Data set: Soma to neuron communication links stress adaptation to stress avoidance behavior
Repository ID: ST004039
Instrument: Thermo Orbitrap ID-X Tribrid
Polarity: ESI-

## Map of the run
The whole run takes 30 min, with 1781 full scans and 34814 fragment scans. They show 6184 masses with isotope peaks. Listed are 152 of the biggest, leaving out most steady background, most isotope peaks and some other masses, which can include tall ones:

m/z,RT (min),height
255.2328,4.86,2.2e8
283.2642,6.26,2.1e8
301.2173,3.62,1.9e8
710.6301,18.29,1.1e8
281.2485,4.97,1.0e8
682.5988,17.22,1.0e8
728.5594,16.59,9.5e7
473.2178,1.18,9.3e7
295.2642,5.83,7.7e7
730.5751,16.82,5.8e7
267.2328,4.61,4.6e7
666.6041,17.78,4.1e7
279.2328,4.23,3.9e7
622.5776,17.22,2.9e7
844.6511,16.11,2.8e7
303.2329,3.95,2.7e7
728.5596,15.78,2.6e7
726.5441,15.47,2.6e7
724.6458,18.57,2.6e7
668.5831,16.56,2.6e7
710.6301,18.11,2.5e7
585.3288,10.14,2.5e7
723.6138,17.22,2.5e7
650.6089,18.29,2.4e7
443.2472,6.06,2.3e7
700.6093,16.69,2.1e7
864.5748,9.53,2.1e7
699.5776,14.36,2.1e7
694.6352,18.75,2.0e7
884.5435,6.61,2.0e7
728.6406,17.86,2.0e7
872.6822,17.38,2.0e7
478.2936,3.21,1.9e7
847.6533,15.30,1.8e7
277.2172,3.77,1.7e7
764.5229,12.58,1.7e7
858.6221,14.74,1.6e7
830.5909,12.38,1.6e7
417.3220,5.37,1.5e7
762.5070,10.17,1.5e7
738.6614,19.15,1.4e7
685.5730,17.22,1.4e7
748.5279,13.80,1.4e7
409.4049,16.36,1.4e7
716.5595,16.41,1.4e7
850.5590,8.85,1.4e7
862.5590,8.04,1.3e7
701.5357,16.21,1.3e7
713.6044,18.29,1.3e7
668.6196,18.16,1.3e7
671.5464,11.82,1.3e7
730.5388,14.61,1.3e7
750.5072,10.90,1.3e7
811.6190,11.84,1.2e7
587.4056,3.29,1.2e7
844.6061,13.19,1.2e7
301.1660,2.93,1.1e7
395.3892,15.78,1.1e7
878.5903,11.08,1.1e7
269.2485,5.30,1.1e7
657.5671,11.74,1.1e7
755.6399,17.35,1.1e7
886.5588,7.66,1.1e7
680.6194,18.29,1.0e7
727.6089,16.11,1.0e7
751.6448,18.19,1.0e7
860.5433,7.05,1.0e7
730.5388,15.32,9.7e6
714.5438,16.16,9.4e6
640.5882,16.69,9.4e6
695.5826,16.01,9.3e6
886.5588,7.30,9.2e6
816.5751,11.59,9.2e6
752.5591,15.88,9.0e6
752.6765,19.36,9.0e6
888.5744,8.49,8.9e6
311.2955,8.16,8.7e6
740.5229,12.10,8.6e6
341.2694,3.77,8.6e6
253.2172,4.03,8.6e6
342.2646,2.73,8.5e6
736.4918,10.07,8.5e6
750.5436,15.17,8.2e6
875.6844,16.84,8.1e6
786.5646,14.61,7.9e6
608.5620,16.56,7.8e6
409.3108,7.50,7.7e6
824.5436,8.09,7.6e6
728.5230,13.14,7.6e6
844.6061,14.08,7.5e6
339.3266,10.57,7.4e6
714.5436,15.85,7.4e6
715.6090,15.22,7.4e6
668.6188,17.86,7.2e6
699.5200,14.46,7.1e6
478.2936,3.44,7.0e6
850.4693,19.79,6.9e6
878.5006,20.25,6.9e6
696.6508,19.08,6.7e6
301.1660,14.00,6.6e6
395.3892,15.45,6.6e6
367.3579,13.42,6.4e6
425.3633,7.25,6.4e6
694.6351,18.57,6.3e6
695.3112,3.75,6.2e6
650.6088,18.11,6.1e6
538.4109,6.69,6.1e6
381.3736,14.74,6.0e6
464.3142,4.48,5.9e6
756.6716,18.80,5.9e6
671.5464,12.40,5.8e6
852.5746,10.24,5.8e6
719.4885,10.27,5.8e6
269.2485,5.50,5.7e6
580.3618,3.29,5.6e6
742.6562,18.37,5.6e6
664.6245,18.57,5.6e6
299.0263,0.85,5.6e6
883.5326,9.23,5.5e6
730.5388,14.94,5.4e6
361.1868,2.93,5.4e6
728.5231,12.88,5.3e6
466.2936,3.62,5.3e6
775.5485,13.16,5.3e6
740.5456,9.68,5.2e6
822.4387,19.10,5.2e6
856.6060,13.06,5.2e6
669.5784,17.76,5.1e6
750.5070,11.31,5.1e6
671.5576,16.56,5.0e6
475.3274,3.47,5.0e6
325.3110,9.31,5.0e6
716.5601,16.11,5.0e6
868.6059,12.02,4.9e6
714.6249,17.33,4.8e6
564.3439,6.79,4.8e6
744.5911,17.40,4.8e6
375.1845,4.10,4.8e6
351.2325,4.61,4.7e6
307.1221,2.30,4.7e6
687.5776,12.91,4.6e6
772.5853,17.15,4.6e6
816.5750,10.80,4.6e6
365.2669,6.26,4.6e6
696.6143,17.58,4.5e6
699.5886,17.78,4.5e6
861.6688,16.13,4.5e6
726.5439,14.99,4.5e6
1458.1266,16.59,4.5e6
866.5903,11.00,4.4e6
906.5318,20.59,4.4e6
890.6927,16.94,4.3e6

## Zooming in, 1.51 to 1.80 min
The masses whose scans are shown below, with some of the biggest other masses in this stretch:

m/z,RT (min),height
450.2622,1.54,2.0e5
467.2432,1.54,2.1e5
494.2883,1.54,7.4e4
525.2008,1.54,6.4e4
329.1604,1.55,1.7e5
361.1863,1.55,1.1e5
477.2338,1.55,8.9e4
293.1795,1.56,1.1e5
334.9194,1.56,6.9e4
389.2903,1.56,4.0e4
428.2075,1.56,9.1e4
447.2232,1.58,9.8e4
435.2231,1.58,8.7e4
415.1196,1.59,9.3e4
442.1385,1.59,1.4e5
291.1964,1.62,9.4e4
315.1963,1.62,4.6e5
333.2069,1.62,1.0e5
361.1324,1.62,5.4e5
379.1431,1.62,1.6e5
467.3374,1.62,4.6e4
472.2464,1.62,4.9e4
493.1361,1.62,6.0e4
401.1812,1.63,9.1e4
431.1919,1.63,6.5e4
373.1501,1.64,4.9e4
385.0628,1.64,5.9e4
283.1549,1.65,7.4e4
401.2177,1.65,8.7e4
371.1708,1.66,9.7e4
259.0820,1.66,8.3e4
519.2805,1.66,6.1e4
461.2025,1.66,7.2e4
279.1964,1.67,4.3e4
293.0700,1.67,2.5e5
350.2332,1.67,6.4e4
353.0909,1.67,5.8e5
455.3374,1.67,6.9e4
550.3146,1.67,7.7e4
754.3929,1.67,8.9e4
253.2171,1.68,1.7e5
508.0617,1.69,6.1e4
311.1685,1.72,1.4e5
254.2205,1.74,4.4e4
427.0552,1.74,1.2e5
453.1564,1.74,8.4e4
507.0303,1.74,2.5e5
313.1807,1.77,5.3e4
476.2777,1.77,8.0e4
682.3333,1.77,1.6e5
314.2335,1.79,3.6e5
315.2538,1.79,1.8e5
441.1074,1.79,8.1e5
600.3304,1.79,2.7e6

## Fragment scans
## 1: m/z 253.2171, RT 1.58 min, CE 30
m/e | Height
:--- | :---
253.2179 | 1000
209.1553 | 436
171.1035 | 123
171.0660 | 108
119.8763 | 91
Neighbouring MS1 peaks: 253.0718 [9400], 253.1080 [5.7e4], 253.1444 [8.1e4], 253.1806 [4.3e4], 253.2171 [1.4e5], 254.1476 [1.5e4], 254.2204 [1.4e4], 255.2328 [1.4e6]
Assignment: Composition C16H29O2-; not identified further. Possibly formed in the source. (p = 1.00).
Annotated peaks: m/z 209.1553 C13H21O2- loss of C3H8 | m/z 253.2179 C16H29O2- (precursor)

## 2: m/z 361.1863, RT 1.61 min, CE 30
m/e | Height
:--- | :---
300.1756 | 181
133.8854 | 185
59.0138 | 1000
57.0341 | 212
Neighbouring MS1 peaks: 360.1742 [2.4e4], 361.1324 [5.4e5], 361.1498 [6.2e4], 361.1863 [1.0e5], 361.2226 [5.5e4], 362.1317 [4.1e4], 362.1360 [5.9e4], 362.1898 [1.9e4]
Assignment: Composition C17H29O8-; not identified further. (p = 0.99).
Annotated peaks: m/z 57.0341 C3H5O- | m/z 59.0138 C2H3O2-

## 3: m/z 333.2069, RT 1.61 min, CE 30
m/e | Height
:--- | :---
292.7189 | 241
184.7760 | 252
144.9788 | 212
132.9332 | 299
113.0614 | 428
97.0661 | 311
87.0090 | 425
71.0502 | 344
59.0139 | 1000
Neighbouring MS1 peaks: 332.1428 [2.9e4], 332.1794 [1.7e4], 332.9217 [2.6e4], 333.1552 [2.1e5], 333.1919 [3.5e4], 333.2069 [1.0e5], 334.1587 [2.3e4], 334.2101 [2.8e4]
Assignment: Composition C20H29O4-; not identified further. (p = 0.98).
Ranked candidates for C20H30O4 [M-H]-: 11-epi-sinulariolide, C=C1C(=O)OC2(C)CCC1CC1OC1(C)CCC=C(C)CCC2O 0.12 | C=CC1(C)CCC(C(C)=O)C(OC(=O)C=CC(C)(C)O)C1C(=C)C 0.03 | not listed 0.85
Annotated peaks: m/z 59.0139 C2H3O2- | m/z 71.0502 C4H7O- | m/z 87.0090 C3H3O3- | m/z 97.0661 C6H9O- | m/z 113.0614 C6H9O2-

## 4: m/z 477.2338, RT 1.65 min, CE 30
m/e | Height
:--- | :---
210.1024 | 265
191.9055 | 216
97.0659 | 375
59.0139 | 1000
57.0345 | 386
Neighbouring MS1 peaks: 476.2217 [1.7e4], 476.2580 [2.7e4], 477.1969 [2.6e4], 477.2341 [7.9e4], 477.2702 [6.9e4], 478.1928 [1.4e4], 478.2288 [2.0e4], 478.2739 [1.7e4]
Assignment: Composition C22H37O11-; not identified further. This scan alone may not settle the call. (p = 0.94) The spectrum may be mixed.
Annotated peaks: m/z 57.0345 C3H5O- | m/z 59.0139 C2H3O2- | m/z 97.0659 C6H9O-

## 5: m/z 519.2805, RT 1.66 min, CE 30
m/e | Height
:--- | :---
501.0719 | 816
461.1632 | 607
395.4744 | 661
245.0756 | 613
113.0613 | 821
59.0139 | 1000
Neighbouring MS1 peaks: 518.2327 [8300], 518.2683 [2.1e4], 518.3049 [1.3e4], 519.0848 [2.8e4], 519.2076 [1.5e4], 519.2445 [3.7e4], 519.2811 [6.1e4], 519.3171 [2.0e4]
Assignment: Tentative composition C25H43O11-. This ion alone may not settle the call. Much of the strong signal is not assigned to this ion. The spectrum may be mixed.

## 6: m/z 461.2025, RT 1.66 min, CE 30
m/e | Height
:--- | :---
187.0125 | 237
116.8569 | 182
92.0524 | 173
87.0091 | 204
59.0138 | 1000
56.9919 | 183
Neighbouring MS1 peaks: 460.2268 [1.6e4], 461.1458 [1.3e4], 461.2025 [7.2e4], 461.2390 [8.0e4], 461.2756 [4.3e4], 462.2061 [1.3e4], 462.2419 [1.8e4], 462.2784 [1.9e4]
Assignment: Tentative composition C21H33O11-. (p = 0.65) The spectrum may be mixed.
Annotated peaks: m/z 59.0138 C2H3O2- | m/z 87.0091 C3H3O3-

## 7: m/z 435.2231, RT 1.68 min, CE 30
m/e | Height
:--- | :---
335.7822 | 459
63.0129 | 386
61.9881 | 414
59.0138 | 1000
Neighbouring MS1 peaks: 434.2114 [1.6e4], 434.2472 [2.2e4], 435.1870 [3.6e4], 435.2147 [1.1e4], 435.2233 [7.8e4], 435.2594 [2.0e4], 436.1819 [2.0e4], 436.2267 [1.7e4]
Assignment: Tentative composition C20H35O10-. This scan alone may not settle the call. Much of the strong signal is not assigned to this ion. The spectrum may be mixed.

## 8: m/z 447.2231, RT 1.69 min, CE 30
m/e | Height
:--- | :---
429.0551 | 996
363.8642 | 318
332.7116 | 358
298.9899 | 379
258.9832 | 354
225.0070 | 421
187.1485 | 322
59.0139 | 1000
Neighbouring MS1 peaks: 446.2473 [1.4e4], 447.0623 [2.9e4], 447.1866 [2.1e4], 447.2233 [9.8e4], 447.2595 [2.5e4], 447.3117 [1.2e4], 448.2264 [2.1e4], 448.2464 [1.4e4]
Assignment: Tentative composition C21H35O10-. Much of the strong signal is not assigned to this ion.

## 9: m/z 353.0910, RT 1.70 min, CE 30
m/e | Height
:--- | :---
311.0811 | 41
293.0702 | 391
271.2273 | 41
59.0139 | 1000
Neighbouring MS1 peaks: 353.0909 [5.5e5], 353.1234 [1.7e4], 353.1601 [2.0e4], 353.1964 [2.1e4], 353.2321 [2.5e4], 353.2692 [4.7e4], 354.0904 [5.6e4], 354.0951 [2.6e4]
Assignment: Mass differences fit C2H4O2 to 293.0702. Tentative formulas, best first: C13H21O9S- 0.63. Top candidate: [M-H]- of C13H22O9S. Under C13H21O9S-: assigned product ions: 311.0811 C11H19O8S-, 293.0702 C11H17O7S-, 59.0139 C2H3O2-.

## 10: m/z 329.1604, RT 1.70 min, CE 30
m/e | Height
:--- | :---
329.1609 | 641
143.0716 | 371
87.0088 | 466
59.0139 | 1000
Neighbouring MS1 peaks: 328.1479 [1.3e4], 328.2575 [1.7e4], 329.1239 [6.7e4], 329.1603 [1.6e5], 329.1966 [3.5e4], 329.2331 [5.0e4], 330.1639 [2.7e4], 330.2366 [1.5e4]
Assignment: Composition C16H25O7-; not identified further. This scan alone may not settle the call. (p = 0.94) The spectrum may be mixed.
Annotated peaks: m/z 59.0139 C2H3O2- | m/z 87.0088 C3H3O3- | m/z 143.0716 C7H11O3- | m/z 329.1609 C16H25O7- (precursor)

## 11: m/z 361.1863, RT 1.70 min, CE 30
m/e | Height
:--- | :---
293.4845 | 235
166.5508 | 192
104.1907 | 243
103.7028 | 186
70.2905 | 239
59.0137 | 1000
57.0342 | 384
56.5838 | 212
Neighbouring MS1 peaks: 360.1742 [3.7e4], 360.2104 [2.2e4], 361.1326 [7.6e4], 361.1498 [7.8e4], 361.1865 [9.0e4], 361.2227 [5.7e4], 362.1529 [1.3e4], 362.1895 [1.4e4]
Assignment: Composition C17H29O8-; not identified further. (p = 0.99) The spectrum may be mixed.
Annotated peaks: m/z 57.0342 C3H5O- | m/z 59.0137 C2H3O2-

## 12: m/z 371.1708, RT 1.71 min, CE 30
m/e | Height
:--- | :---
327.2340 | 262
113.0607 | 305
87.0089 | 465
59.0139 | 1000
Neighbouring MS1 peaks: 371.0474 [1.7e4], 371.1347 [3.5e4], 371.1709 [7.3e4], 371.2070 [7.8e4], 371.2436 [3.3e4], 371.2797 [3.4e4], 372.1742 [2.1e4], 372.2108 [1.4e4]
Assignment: Composition C18H27O8-; not identified further. (p = 0.91).
Annotated peaks: m/z 59.0139 C2H3O2- | m/z 87.0089 C3H3O3- | m/z 113.0607 C6H9O2-

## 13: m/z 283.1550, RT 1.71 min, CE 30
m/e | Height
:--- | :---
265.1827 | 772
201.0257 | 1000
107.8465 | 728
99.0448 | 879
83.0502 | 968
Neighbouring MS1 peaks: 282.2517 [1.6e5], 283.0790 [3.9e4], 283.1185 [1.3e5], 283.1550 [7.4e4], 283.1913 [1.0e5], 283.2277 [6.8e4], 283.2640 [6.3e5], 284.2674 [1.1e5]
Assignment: Tentative composition C15H23O5-. The spectrum may be mixed.

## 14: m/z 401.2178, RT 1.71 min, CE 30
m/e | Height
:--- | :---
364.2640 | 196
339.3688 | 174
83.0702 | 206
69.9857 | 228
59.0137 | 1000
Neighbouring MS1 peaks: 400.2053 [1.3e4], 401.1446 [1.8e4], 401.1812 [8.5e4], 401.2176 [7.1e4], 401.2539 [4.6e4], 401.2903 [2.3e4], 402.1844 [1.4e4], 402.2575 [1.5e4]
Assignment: Tentative composition C20H33O8-. (p = 0.89) The spectrum may be mixed.
Annotated peaks: m/z 59.0137 C2H3O2-

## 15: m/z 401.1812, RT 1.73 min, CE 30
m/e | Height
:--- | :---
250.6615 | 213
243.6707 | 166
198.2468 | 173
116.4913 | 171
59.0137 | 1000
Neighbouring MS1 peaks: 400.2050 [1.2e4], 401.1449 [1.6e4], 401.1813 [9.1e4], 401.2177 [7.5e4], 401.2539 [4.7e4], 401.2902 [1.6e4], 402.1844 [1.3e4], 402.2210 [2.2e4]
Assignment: Composition C19H29O9-; not identified further. This scan alone may not settle the call. (p = 0.96) The spectrum may be mixed.
Annotated peaks: m/z 59.0137 C2H3O2-

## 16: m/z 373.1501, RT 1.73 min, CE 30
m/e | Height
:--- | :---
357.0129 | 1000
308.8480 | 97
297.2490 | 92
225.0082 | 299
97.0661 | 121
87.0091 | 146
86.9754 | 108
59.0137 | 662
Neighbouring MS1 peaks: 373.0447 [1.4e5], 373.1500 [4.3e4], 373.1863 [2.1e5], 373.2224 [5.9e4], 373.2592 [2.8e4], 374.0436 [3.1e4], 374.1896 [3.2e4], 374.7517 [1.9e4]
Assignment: Tentative composition C17H25O9-. This scan alone may not settle the call. Much of the strong signal is not assigned to this ion. The spectrum may be mixed.

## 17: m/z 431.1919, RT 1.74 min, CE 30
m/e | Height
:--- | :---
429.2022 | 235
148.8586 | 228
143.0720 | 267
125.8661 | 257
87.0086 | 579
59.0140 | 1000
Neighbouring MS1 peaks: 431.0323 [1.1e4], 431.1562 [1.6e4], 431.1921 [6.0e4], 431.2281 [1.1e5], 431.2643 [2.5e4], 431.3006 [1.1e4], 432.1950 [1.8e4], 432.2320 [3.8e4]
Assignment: Tentative composition C20H31O10-. (p = 0.69) The spectrum may be mixed.
Annotated peaks: m/z 59.0140 C2H3O2- | m/z 87.0086 C3H3O3- | m/z 143.0720 C7H11O3-

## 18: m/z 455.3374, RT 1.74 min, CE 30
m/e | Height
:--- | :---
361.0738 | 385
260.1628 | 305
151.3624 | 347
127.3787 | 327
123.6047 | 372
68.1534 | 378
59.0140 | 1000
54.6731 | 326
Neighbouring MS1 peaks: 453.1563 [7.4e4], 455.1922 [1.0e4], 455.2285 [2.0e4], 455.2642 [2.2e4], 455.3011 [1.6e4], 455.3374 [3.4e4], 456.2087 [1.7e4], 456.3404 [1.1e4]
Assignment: Tentative composition C26H47O6-. Much of the strong signal is not assigned to this ion. The spectrum may be mixed.

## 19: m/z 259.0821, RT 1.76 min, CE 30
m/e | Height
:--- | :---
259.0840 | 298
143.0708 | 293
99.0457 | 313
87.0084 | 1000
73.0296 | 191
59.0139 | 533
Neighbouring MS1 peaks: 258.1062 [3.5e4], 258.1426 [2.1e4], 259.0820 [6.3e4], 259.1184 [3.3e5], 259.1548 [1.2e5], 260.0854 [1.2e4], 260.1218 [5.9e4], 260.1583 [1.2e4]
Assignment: Composition C11H15O7-; not identified further. (p = 0.99).
Annotated peaks: m/z 59.0139 C2H3O2- | m/z 73.0296 C3H5O2- | m/z 87.0084 C3H3O3- | m/z 99.0457 C5H7O2- | m/z 143.0708 C7H11O3- | m/z 259.0840 C11H15O7- (precursor)

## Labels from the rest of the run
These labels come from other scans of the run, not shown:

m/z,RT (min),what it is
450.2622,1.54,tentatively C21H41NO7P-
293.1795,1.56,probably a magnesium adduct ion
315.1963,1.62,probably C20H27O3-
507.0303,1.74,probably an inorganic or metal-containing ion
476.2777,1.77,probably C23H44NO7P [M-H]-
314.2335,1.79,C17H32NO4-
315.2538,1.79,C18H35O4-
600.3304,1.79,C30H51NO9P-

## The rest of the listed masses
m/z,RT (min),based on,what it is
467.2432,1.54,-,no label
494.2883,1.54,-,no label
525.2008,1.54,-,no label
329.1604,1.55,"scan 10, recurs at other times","probably C16H25O7- (the spectrum may be mixed) (perhaps background, or a peak's tail)"
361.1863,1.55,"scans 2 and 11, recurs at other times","C17H29O8- (perhaps background, or a peak's tail)"
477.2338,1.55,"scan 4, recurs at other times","probably C22H37O11- (the spectrum may be mixed) (perhaps background, or a peak's tail)"
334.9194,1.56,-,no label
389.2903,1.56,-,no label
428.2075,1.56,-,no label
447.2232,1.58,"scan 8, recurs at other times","tentatively C21H35O10- (the spectrum may be mixed) (perhaps background, or a peak's tail)"
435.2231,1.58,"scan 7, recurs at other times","tentatively C20H35O10- (the spectrum may be mixed) (perhaps background, or a peak's tail)"
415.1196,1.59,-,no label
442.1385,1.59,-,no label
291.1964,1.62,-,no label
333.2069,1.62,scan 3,C20H29O4-
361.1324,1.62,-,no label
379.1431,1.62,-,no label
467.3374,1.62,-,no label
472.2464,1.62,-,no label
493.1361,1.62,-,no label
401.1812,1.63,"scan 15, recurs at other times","probably C19H29O9- (the spectrum may be mixed) (perhaps background, or a peak's tail)"
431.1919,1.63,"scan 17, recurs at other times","tentatively C20H31O10- (the spectrum may be mixed) (perhaps background, or a peak's tail)"
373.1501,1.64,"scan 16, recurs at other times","tentatively C17H25O9- (the spectrum may be mixed) (perhaps background, or a peak's tail)"
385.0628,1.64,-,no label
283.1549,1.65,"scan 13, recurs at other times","tentatively C15H23O5- (the spectrum may be mixed) (perhaps background, or a peak's tail)"
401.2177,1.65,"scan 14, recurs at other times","tentatively C20H33O8- (the spectrum may be mixed) (perhaps background, or a peak's tail)"
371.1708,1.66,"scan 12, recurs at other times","C18H27O8- (perhaps background, or a peak's tail)"
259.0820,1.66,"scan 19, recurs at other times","C11H15O7- (perhaps background, or a peak's tail)"
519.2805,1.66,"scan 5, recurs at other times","tentatively C25H43O11- (the spectrum may be mixed) (perhaps background, or a peak's tail)"
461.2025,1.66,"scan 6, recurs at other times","tentatively C21H33O11- (the spectrum may be mixed) (perhaps background, or a peak's tail)"
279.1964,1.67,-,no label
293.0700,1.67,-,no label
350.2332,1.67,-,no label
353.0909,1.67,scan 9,no label
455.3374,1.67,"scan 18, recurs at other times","tentatively C26H47O6- (the spectrum may be mixed) (perhaps background, or a peak's tail)"
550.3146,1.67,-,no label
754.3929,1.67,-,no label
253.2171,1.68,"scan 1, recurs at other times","C16H29O2- (perhaps background, or a peak's tail)"
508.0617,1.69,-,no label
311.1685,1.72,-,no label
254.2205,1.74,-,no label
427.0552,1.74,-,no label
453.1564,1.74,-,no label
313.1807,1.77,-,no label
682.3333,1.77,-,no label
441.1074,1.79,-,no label